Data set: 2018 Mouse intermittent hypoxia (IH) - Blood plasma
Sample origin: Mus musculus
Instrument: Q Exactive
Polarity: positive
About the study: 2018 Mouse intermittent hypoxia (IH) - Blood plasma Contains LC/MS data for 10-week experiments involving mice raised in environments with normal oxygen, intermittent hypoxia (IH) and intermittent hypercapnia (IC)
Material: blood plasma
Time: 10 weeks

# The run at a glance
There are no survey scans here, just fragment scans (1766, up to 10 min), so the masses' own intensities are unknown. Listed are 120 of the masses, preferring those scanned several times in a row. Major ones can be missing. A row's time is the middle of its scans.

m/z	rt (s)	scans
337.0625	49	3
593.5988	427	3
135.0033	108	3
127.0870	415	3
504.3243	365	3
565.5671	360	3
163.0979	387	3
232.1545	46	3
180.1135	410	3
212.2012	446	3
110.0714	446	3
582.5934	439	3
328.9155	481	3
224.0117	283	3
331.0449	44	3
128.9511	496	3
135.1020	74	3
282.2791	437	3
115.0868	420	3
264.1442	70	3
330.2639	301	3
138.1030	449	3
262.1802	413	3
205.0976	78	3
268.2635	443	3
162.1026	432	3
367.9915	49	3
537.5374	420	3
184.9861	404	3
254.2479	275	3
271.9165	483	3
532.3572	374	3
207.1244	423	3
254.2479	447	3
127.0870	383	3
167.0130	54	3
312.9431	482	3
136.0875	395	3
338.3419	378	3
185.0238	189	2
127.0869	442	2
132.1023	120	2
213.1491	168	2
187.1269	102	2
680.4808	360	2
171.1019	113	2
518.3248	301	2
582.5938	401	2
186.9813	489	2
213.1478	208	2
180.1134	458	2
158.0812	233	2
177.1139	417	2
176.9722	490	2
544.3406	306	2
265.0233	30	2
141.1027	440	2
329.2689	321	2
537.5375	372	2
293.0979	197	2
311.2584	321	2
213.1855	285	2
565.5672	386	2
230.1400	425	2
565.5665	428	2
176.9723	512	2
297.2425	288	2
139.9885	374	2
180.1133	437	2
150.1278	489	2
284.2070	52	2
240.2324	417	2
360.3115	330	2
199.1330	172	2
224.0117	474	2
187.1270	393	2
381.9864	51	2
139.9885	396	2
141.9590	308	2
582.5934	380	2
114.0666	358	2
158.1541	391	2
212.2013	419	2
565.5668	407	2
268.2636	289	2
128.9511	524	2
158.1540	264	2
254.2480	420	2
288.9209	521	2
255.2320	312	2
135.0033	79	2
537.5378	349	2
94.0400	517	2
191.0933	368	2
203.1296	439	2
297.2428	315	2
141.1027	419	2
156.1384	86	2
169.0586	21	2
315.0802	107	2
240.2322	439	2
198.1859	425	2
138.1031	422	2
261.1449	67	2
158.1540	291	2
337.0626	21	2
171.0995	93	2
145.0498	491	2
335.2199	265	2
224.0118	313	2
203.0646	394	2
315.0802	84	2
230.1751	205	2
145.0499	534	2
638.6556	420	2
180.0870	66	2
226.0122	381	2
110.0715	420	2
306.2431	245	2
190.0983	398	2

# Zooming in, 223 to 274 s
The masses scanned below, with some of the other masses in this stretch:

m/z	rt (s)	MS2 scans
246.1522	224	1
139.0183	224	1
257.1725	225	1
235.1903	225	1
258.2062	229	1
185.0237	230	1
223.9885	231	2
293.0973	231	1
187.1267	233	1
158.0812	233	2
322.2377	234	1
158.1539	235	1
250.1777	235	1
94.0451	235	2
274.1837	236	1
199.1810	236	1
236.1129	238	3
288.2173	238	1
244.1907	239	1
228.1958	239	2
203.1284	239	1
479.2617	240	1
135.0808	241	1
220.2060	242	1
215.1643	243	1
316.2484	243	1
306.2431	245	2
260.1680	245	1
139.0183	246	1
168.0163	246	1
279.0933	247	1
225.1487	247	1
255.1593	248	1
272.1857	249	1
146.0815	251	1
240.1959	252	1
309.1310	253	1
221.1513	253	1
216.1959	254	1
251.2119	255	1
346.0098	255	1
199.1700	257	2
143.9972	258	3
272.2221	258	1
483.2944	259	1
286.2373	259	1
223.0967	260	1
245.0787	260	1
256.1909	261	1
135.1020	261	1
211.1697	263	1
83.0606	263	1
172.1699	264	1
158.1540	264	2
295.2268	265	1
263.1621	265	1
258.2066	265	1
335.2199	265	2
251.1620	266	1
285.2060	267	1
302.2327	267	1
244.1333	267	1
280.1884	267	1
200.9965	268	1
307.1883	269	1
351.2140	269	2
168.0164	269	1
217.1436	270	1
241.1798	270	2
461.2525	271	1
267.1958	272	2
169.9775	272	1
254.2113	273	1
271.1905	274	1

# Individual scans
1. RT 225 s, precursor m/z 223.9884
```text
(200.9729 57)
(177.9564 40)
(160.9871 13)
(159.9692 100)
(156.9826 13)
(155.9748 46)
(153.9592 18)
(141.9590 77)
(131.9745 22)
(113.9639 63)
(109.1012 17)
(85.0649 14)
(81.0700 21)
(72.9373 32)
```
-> Reads as inorganic or metal-containing ion.

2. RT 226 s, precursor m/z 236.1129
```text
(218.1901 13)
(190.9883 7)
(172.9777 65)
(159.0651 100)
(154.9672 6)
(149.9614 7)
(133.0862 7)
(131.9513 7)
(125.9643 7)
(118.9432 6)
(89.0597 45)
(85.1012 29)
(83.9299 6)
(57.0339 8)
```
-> Likely triacetin, CC(=O)OCC(COC(C)=O)OC(C)=O (C9H14O6, [M+NH4]+).
Candidates for C9H14O6 [M+NH4]+, with the chance of each:
  triacetin, CC(=O)OCC(COC(C)=O)OC(C)=O (79%)
  1,1-diacetyloxypropan-2-yl acetate, CC(=O)OC(C)C(OC(C)=O)OC(C)=O (4%)
  other (17%)
Annotated peaks:
  m/z 57.0339 C3H5O+
  m/z 85.1012 C6H13+
  m/z 89.0597 C4H9O2+
  m/z 133.0862 C6H13O3+
  m/z 159.0651 C7H11O4+ loss of C2H7NO2

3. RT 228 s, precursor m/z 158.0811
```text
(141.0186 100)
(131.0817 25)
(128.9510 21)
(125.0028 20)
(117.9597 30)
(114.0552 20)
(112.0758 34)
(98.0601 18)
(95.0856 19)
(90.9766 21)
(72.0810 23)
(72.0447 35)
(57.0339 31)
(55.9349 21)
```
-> Likely formula C7H11NO3 ([M+H]+, ion C7H12NO3+).

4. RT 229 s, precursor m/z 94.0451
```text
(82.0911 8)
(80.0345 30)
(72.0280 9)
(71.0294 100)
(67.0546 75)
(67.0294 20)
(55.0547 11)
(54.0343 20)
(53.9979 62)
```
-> No confident formula. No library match.

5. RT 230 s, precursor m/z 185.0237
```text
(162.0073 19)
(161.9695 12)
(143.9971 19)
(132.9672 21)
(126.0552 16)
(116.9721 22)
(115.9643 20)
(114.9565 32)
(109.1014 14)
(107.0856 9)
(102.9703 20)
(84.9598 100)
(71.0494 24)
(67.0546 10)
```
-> Reads as inorganic or metal-containing ion. A better scan would help confirm this.

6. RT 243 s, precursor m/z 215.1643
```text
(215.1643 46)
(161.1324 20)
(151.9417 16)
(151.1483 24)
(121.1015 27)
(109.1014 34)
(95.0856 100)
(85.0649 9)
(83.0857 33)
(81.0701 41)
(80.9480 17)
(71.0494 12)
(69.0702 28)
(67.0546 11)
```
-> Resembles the [M+H-H2O]+ spectrum of Dodecanedioic acid (O=C(O)CCCCCCCCCCC(=O)O, m/z 213.1485); the precursor differs by +H2. Ion formula C12H23O3+. The formula is firmer than the structure.
Annotated peaks:
  m/z 67.0546 C5H7+
  m/z 69.0702 C5H9+
  m/z 71.0494 C4H7O+
  m/z 81.0701 C6H9+
  m/z 83.0857 C6H11+
  m/z 85.0649 C5H9O+
  m/z 95.0856 C7H11+
  m/z 109.1014 C8H13+
  m/z 121.1015 C9H13+
  m/z 151.1483 C11H19+ loss of CH2O2 + H2O
  m/z 161.1324 C12H17+ loss of 3 H2O
  m/z 215.1643 C12H23O3+ (precursor)

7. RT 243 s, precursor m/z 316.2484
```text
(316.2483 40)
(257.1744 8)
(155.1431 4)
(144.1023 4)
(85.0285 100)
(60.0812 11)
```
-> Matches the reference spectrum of CAR 10:0: C17H33NO4, ion [M+H]+. Branching and the place of the chain on the backbone are not determined.
Annotated peaks:
  m/z 60.0812 C3H10N+
  m/z 85.0285 C4H5O2+
  m/z 144.1023 C7H14NO2+
  m/z 155.1431 C10H19O+
  m/z 257.1744 C14H25O4+ loss of C3H9N
  m/z 316.2483 C17H34NO4+ (precursor)

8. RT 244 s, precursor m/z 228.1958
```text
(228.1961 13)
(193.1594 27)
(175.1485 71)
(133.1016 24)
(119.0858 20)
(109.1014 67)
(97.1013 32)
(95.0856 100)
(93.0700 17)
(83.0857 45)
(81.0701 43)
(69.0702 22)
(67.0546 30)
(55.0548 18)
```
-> Composition C13H26NO2+; not identified further.
Annotated peaks:
  m/z 55.0548 C4H7+
  m/z 67.0546 C5H7+
  m/z 69.0702 C5H9+
  m/z 81.0701 C6H9+
  m/z 83.0857 C6H11+
  m/z 93.0700 C7H9+
  m/z 95.0856 C7H11+
  m/z 97.1013 C7H13+
  m/z 109.1014 C8H13+
  m/z 119.0858 C9H11+
  m/z 133.1016 C10H13+
  m/z 175.1485 C13H19+ loss of 2 H2O + NH3
  m/z 193.1594 C13H21O+ loss of H2O + NH3
  m/z 228.1961 C13H26NO2+ (precursor)

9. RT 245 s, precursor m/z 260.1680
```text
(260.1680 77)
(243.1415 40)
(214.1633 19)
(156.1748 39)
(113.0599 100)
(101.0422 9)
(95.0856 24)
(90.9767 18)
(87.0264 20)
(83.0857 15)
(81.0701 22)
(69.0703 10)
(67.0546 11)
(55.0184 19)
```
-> Likely formula C13H25NO2S ([M+H]+, ion C13H26NO2S+).
Candidates for C13H25NO2S [M+H]+, with the chance of each:
  2-nonyl-1,3-thiazolidine-4-carboxylic acid, CCCCCCCCCC1NC(C(=O)O)CS1 (43%)
  other (57%)
Annotated peaks:
  m/z 55.0184 C3H3O+
  m/z 67.0546 C5H7+
  m/z 69.0703 C5H9+
  m/z 81.0701 C6H9+
  m/z 83.0857 C6H11+
  m/z 87.0264 C4H7S+
  m/z 95.0856 C7H11+
  m/z 101.0422 C5H9S+
  m/z 113.0599 C6H9O2+
  m/z 156.1748 C10H22N+
  m/z 214.1633 C12H24NS+ loss of CH2O2
  m/z 243.1415 C13H23O2S+ loss of NH3
  m/z 260.1680 C13H26NO2S+ (precursor)

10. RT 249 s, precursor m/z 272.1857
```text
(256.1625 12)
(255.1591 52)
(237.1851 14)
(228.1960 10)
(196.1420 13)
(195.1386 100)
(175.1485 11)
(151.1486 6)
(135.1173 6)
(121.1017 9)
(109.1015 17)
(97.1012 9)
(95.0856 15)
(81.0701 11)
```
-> Composition C14H26NO4+; not identified further.
Annotated peaks:
  m/z 81.0701 C6H9+
  m/z 95.0856 C7H11+
  m/z 97.1012 C7H13+
  m/z 109.1015 C8H13+
  m/z 121.1017 C9H13+
  m/z 135.1173 C10H15+
  m/z 151.1486 C11H19+
  m/z 175.1485 C13H19+
  m/z 195.1386 C12H19O2+ loss of C2H7NO2
  m/z 228.1960 C13H26NO2+ loss of CO2
  m/z 255.1591 C14H23O4+ loss of NH3

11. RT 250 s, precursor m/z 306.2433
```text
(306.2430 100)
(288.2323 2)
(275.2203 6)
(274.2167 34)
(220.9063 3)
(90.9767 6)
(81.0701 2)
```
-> Composition C19H32NO2+; not identified further.
Annotated peaks:
  m/z 81.0701 C6H9+
  m/z 274.2167 C18H28NO+ loss of CH4O
  m/z 288.2323 C19H30NO+ loss of H2O
  m/z 306.2430 C19H32NO2+ (precursor)

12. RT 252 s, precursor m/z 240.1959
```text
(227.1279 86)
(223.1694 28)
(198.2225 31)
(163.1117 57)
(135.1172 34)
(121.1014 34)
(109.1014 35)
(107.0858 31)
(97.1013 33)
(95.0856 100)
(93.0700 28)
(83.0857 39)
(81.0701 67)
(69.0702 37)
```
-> Composition C14H26NO2+; not identified further.
Annotated peaks:
  m/z 69.0702 C5H9+
  m/z 81.0701 C6H9+
  m/z 83.0857 C6H11+
  m/z 93.0700 C7H9+
  m/z 95.0856 C7H11+
  m/z 97.1013 C7H13+
  m/z 107.0858 C8H11+
  m/z 109.1014 C8H13+
  m/z 121.1014 C9H13+
  m/z 135.1172 C10H15+
  m/z 163.1117 C11H15O+
  m/z 223.1694 C14H23O2+ loss of NH3

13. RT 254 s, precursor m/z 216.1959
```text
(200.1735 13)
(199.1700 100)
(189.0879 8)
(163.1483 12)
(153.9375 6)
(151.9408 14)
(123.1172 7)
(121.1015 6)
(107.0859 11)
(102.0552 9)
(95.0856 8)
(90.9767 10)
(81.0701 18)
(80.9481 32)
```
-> Likely formula C12H22O2 ([M+NH4]+, ion C12H26NO2+).
Annotated peaks:
  m/z 81.0701 C6H9+
  m/z 95.0856 C7H11+
  m/z 107.0859 C8H11+
  m/z 121.1015 C9H13+
  m/z 123.1172 C9H15+
  m/z 163.1483 C12H19+ loss of 2 H2O + NH3
  m/z 199.1700 C12H23O2+ loss of NH3

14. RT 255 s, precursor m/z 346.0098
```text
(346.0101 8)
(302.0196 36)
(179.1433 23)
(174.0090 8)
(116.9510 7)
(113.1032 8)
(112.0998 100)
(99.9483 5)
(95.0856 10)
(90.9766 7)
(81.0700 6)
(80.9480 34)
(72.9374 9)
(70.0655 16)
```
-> Reads as iron adduct ion (FeC10H14N2O8+). A better scan would help confirm this.

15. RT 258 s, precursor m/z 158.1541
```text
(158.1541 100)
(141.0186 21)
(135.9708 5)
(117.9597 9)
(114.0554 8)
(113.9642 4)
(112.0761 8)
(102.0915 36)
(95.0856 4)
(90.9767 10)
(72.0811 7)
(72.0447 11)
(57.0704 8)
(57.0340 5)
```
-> Likely formula C9H19NO ([M+H]+, ion C9H20NO+).
Annotated peaks:
  m/z 57.0340 C3H5O+
  m/z 57.0704 C4H9+
  m/z 72.0447 C3H6NO+ loss of C6H14
  m/z 72.0811 C4H10N+ loss of C5H10O
  m/z 95.0856 C7H11+
  m/z 102.0915 C5H12NO+ loss of C4H8
  m/z 158.1541 C9H20NO+ (precursor)

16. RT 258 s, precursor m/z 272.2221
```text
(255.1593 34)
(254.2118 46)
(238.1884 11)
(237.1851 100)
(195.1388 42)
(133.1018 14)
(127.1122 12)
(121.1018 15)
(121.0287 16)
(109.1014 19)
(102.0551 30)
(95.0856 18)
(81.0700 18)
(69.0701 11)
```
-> Ion formula probably C15H30NO3+.
Annotated peaks:
  m/z 69.0701 C5H9+
  m/z 81.0700 C6H9+
  m/z 95.0856 C7H11+
  m/z 109.1014 C8H13+
  m/z 121.1018 C9H13+
  m/z 127.1122 C8H15O+
  m/z 133.1018 C10H13+
  m/z 195.1388 C12H19O2+
  m/z 237.1851 C15H25O2+ loss of H2O + NH3
  m/z 254.2118 C15H28NO2+ loss of H2O

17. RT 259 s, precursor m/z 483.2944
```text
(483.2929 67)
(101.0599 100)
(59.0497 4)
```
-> Low-mass fragments fit 101.0599 C5H9O2+. Tentative formulas, best first: C26H43O8+ 0.14. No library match.

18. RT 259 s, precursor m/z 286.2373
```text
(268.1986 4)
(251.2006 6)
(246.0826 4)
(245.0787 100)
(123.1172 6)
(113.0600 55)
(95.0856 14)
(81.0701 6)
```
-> Ion formula probably C16H32NO3+. A better scan would help confirm this. Some main peaks are unassigned, so the spectrum may be mixed.

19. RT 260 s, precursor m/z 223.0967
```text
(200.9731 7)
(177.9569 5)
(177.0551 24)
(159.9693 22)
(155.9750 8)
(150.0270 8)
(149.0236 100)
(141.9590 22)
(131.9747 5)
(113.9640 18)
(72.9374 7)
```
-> Diethyl phthalate, CCOC(=O)c1ccccc1C(=O)OCC; C12H14O4, [M+H]+. No standard was run. Class: Benzene and substituted derivatives.
Candidates for C12H14O4 [M+H]+, with the chance of each:
  Diethyl phthalate, CCOC(=O)c1ccccc1C(=O)OCC (95%)
  other (5%)
Annotated peaks:
  m/z 149.0236 C8H5O3+ loss of C4H10O
  m/z 177.0551 C10H9O3+ loss of C2H6O

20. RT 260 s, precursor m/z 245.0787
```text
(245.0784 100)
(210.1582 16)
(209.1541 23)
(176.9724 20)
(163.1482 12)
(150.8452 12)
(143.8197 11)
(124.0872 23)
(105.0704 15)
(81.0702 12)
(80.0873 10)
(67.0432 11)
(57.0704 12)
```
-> Comes out with scan 19, and the two masses fit one molecule, C12H14O4, as [M+H]+ there and [M+Na]+ here. The ion is then C12H14NaO4+.

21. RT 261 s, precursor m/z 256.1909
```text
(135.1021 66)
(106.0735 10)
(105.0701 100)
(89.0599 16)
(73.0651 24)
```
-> Composition C14H26NO3+; not identified further. Class: Benzene and substituted derivatives.
Annotated peaks:
  m/z 73.0651 C4H9O+
  m/z 105.0701 C8H9+
  m/z 135.1021 C6H15O3+

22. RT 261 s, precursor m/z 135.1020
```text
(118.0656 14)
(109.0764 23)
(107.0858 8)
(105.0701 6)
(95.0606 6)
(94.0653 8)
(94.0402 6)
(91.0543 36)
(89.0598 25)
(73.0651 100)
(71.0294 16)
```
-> Likely 2-(2-Ethoxyethoxy)ethanol, CCOCCOCCO (C6H14O3, [M+H]+). A better scan would help confirm this.
Candidates for C6H14O3 [M+H]+, with the chance of each:
  2-(2-Ethoxyethoxy)ethanol, CCOCCOCCO (76%)
  other (24%)
Annotated peaks:
  m/z 73.0651 C4H9O+ loss of C2H6O2
  m/z 89.0598 C4H9O2+ loss of C2H6O

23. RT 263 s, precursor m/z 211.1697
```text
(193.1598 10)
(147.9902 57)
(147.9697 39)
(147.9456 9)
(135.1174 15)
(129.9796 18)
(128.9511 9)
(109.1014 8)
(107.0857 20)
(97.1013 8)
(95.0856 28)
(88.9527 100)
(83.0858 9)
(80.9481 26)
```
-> Composition C13H23O2+; not identified further. Some main peaks are unassigned, so the spectrum may be mixed.

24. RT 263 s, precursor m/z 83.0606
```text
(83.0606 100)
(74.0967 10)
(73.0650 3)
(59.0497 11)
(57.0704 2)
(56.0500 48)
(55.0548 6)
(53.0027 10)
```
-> Likely formula C4H6N2 ([M+H]+, ion C4H7N2+).
Candidates for C4H6N2 [M+H]+, with the chance of each:
  Fomepizole, Cc1cn[nH]c1 (42%)
  4-methylimidazole, Cc1cnc[nH]1 (8%)
  other (50%)
Annotated peaks:
  m/z 56.0500 C3H6N+ loss of HCN
  m/z 83.0606 C4H7N2+ (precursor)

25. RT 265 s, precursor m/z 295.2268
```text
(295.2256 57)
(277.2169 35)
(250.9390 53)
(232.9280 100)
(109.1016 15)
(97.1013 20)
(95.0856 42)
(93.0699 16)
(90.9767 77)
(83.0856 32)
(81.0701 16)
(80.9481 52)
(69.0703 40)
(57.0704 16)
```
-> Composition C18H31O3+; not identified further.
Annotated peaks:
  m/z 57.0704 C4H9+
  m/z 69.0703 C5H9+
  m/z 81.0701 C6H9+
  m/z 83.0856 C6H11+
  m/z 93.0699 C7H9+
  m/z 95.0856 C7H11+
  m/z 97.1013 C7H13+
  m/z 109.1016 C8H13+
  m/z 277.2169 C18H29O2+ loss of H2O
  m/z 295.2256 C18H31O3+ (precursor)

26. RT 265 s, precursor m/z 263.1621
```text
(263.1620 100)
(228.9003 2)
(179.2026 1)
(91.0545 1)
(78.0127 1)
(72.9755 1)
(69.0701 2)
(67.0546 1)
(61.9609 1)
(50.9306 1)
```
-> Composition C14H24NaO3+; not identified further. Another ion of the same compound would help confirm this.

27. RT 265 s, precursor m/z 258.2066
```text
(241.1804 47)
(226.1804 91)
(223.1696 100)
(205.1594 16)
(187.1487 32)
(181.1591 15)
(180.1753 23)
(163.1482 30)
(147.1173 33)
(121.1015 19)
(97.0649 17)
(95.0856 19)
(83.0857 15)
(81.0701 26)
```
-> Composition C14H28NO3+; not identified further.
Annotated peaks:
  m/z 81.0701 C6H9+
  m/z 83.0857 C6H11+
  m/z 95.0856 C7H11+
  m/z 97.0649 C6H9O+
  m/z 121.1015 C9H13+
  m/z 147.1173 C11H15+
  m/z 163.1482 C12H19+
  m/z 180.1753 C12H22N+ loss of C2H6O3
  m/z 181.1591 C12H21O+ loss of C2H7NO2
  m/z 187.1487 C14H19+
  m/z 205.1594 C14H21O+ loss of 2 H2O + NH3
  m/z 223.1696 C14H23O2+ loss of H2O + NH3
  m/z 226.1804 C13H24NO2+ loss of CH4O
  m/z 241.1804 C14H25O3+ loss of NH3

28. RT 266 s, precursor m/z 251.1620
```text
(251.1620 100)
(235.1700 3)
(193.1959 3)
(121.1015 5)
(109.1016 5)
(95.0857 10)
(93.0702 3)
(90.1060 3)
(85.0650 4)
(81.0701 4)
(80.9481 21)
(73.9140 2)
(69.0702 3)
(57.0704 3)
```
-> Composition C13H24NaO3+; not identified further. Another ion of the same compound would help confirm this.

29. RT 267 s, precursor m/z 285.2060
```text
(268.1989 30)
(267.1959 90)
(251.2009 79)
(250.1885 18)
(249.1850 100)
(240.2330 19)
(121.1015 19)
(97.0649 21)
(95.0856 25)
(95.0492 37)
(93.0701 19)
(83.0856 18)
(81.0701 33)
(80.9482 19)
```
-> Composition C16H29O4+; not identified further.
Annotated peaks:
  m/z 81.0701 C6H9+
  m/z 83.0856 C6H11+
  m/z 93.0701 C7H9+
  m/z 95.0492 C6H7O+
  m/z 95.0856 C7H11+
  m/z 97.0649 C6H9O+
  m/z 121.1015 C9H13+
  m/z 249.1850 C16H25O2+ loss of 2 H2O
  m/z 267.1959 C16H27O3+ loss of H2O

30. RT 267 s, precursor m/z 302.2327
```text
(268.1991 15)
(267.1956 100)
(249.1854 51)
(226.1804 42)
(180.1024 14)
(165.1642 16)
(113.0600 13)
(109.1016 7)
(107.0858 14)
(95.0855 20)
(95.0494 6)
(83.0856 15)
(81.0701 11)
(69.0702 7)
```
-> Composition C16H32NO4+; not identified further.
Annotated peaks:
  m/z 69.0702 C5H9+
  m/z 81.0701 C6H9+
  m/z 83.0856 C6H11+
  m/z 95.0494 C6H7O+
  m/z 95.0855 C7H11+
  m/z 107.0858 C8H11+
  m/z 109.1016 C8H13+
  m/z 113.0600 C6H9O2+
  m/z 165.1642 C12H21+
  m/z 226.1804 C13H24NO2+ loss of C3H8O2
  m/z 249.1854 C16H25O2+ loss of 2 H2O + NH3
  m/z 267.1956 C16H27O3+ loss of H2O + NH3

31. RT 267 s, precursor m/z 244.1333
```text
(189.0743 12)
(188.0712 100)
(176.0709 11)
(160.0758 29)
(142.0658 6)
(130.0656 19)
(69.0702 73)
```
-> Likely formula C15H17NO2 ([M+H]+, ion C15H18NO2+). Class: Indoles and derivatives.
Candidates for C15H17NO2 [M+H]+, with the chance of each:
  Monaprenylindole A, CC(C)=CCc1ccc2c(CC(=O)O)c[nH]c2c1 (10%)
  CC(C)=CCOC(=O)Cc1c[nH]c2ccccc12 (in silico) (6%)
  other (84%)
Annotated peaks:
  m/z 69.0702 C5H9+
  m/z 130.0656 C9H8N+
  m/z 142.0658 C10H8N+
  m/z 160.0758 C10H10NO+ loss of C5H8O
  m/z 176.0709 C10H10NO2+ loss of C5H8
  m/z 188.0712 C11H10NO2+ loss of C4H8

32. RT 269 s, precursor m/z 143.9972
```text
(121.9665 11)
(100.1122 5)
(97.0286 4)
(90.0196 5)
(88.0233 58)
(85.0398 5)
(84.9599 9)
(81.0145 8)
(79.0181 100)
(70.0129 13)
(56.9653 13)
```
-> Low-mass fragments fit 79.0181 C5H3O+. No confident formula. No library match.

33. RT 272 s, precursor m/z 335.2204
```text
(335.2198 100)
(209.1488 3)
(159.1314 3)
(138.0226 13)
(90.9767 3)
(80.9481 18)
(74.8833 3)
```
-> Ion formula probably C18H32NaO4+. Another ion of the same compound would help confirm this.

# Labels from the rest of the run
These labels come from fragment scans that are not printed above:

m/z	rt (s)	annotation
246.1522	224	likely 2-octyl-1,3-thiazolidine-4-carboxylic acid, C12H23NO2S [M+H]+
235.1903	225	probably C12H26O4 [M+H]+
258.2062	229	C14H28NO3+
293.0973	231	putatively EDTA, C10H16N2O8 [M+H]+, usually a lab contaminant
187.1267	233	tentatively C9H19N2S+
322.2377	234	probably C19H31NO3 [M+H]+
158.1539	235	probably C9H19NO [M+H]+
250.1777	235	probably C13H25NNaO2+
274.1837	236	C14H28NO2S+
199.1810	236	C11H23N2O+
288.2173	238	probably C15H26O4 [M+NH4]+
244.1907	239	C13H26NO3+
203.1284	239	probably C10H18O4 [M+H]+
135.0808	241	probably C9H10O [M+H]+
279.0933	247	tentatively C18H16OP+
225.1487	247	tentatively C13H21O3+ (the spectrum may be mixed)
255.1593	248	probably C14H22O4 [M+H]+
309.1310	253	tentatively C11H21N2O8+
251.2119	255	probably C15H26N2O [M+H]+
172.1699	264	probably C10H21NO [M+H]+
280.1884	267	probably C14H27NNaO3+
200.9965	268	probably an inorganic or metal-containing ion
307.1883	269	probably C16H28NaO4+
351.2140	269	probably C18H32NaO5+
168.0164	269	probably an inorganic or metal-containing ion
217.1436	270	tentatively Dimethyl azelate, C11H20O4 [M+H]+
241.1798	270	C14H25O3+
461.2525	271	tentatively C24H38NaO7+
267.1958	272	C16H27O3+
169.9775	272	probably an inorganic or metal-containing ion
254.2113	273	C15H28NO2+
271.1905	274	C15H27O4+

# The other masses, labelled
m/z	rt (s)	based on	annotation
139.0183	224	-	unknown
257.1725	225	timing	probably [M+Na]+ of the molecule that gives 235.1903 (C12H26O4)
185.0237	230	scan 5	probably an inorganic or metal-containing ion
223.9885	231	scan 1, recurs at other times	probably an inorganic or metal-containing ion (perhaps background, or a peak's tail)
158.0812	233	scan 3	probably C7H11NO3 [M+H]+
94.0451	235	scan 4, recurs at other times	unknown (perhaps background, or a peak's tail)
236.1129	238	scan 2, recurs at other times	likely triacetin, C9H14O6 [M+NH4]+ (perhaps background, or a peak's tail)
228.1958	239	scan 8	C13H26NO2+
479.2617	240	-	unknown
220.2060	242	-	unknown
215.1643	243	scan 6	C12H23O3+
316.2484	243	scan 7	putatively CAR 10:0, C17H33NO4 [M+H]+
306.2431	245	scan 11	C19H32NO2+
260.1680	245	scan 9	probably C13H25NO2S [M+H]+
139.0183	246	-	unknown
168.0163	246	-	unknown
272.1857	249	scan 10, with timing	probably [M+NH4]+ of the molecule that gives 255.1593 (C14H22O4)
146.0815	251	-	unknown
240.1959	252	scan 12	C14H26NO2+
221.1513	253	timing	probably [M+Na]+ of the molecule that gives 216.1959 (C12H22O2)
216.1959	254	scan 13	probably C12H22O2 [M+NH4]+
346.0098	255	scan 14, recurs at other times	probably an iron adduct ion (perhaps background, or a peak's tail)
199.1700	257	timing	probably [M+H]+ of the molecule that gives 216.1959 (C12H22O2)
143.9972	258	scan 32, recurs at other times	unknown (perhaps background, or a peak's tail)
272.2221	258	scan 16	tentatively C15H30NO3+
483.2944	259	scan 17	unknown
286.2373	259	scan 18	tentatively C16H32NO3+ (the spectrum may be mixed)
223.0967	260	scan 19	Diethyl phthalate, C12H14O4 [M+H]+, usually a lab contaminant
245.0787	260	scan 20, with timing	probably [M+Na]+ of the molecule that gives 223.0967 (Diethyl phthalate), usually a lab contaminant
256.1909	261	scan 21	C14H26NO3+
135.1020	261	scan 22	likely 2-(2-Ethoxyethoxy)ethanol, C6H14O3 [M+H]+, usually a lab contaminant
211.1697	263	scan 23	probably C13H23O2+ (the spectrum may be mixed)
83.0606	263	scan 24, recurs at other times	probably C4H6N2 [M+H]+ (perhaps background, or a peak's tail)
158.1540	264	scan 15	probably C9H19NO [M+H]+
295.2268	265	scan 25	C18H31O3+
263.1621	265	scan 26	probably C14H24NaO3+
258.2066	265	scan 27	C14H28NO3+
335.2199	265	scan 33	tentatively C18H32NaO4+
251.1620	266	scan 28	probably C13H24NaO3+
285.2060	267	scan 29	C16H29O4+
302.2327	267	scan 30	C16H32NO4+
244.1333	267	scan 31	probably C15H17NO2 [M+H]+

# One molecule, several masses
- At 225 s, 2 masses probably come from one molecule, C12H26O4: 235.1903 [M+H]+ and 257.1725 [M+Na]+.
- At 248 s, 2 masses probably come from one molecule, C14H22O4: 255.1593 [M+H]+ and 272.1857 [M+NH4]+.
- At 254 s, 3 masses probably come from one molecule, C12H22O2: 216.1959 [M+NH4]+, 199.1700 [M+H]+ and 221.1513 [M+Na]+.
- At 260 s, 2 masses probably come from one molecule, Diethyl phthalate (C12H14O4), usually a lab contaminant: 223.0967 [M+H]+ and 245.0787 [M+Na]+.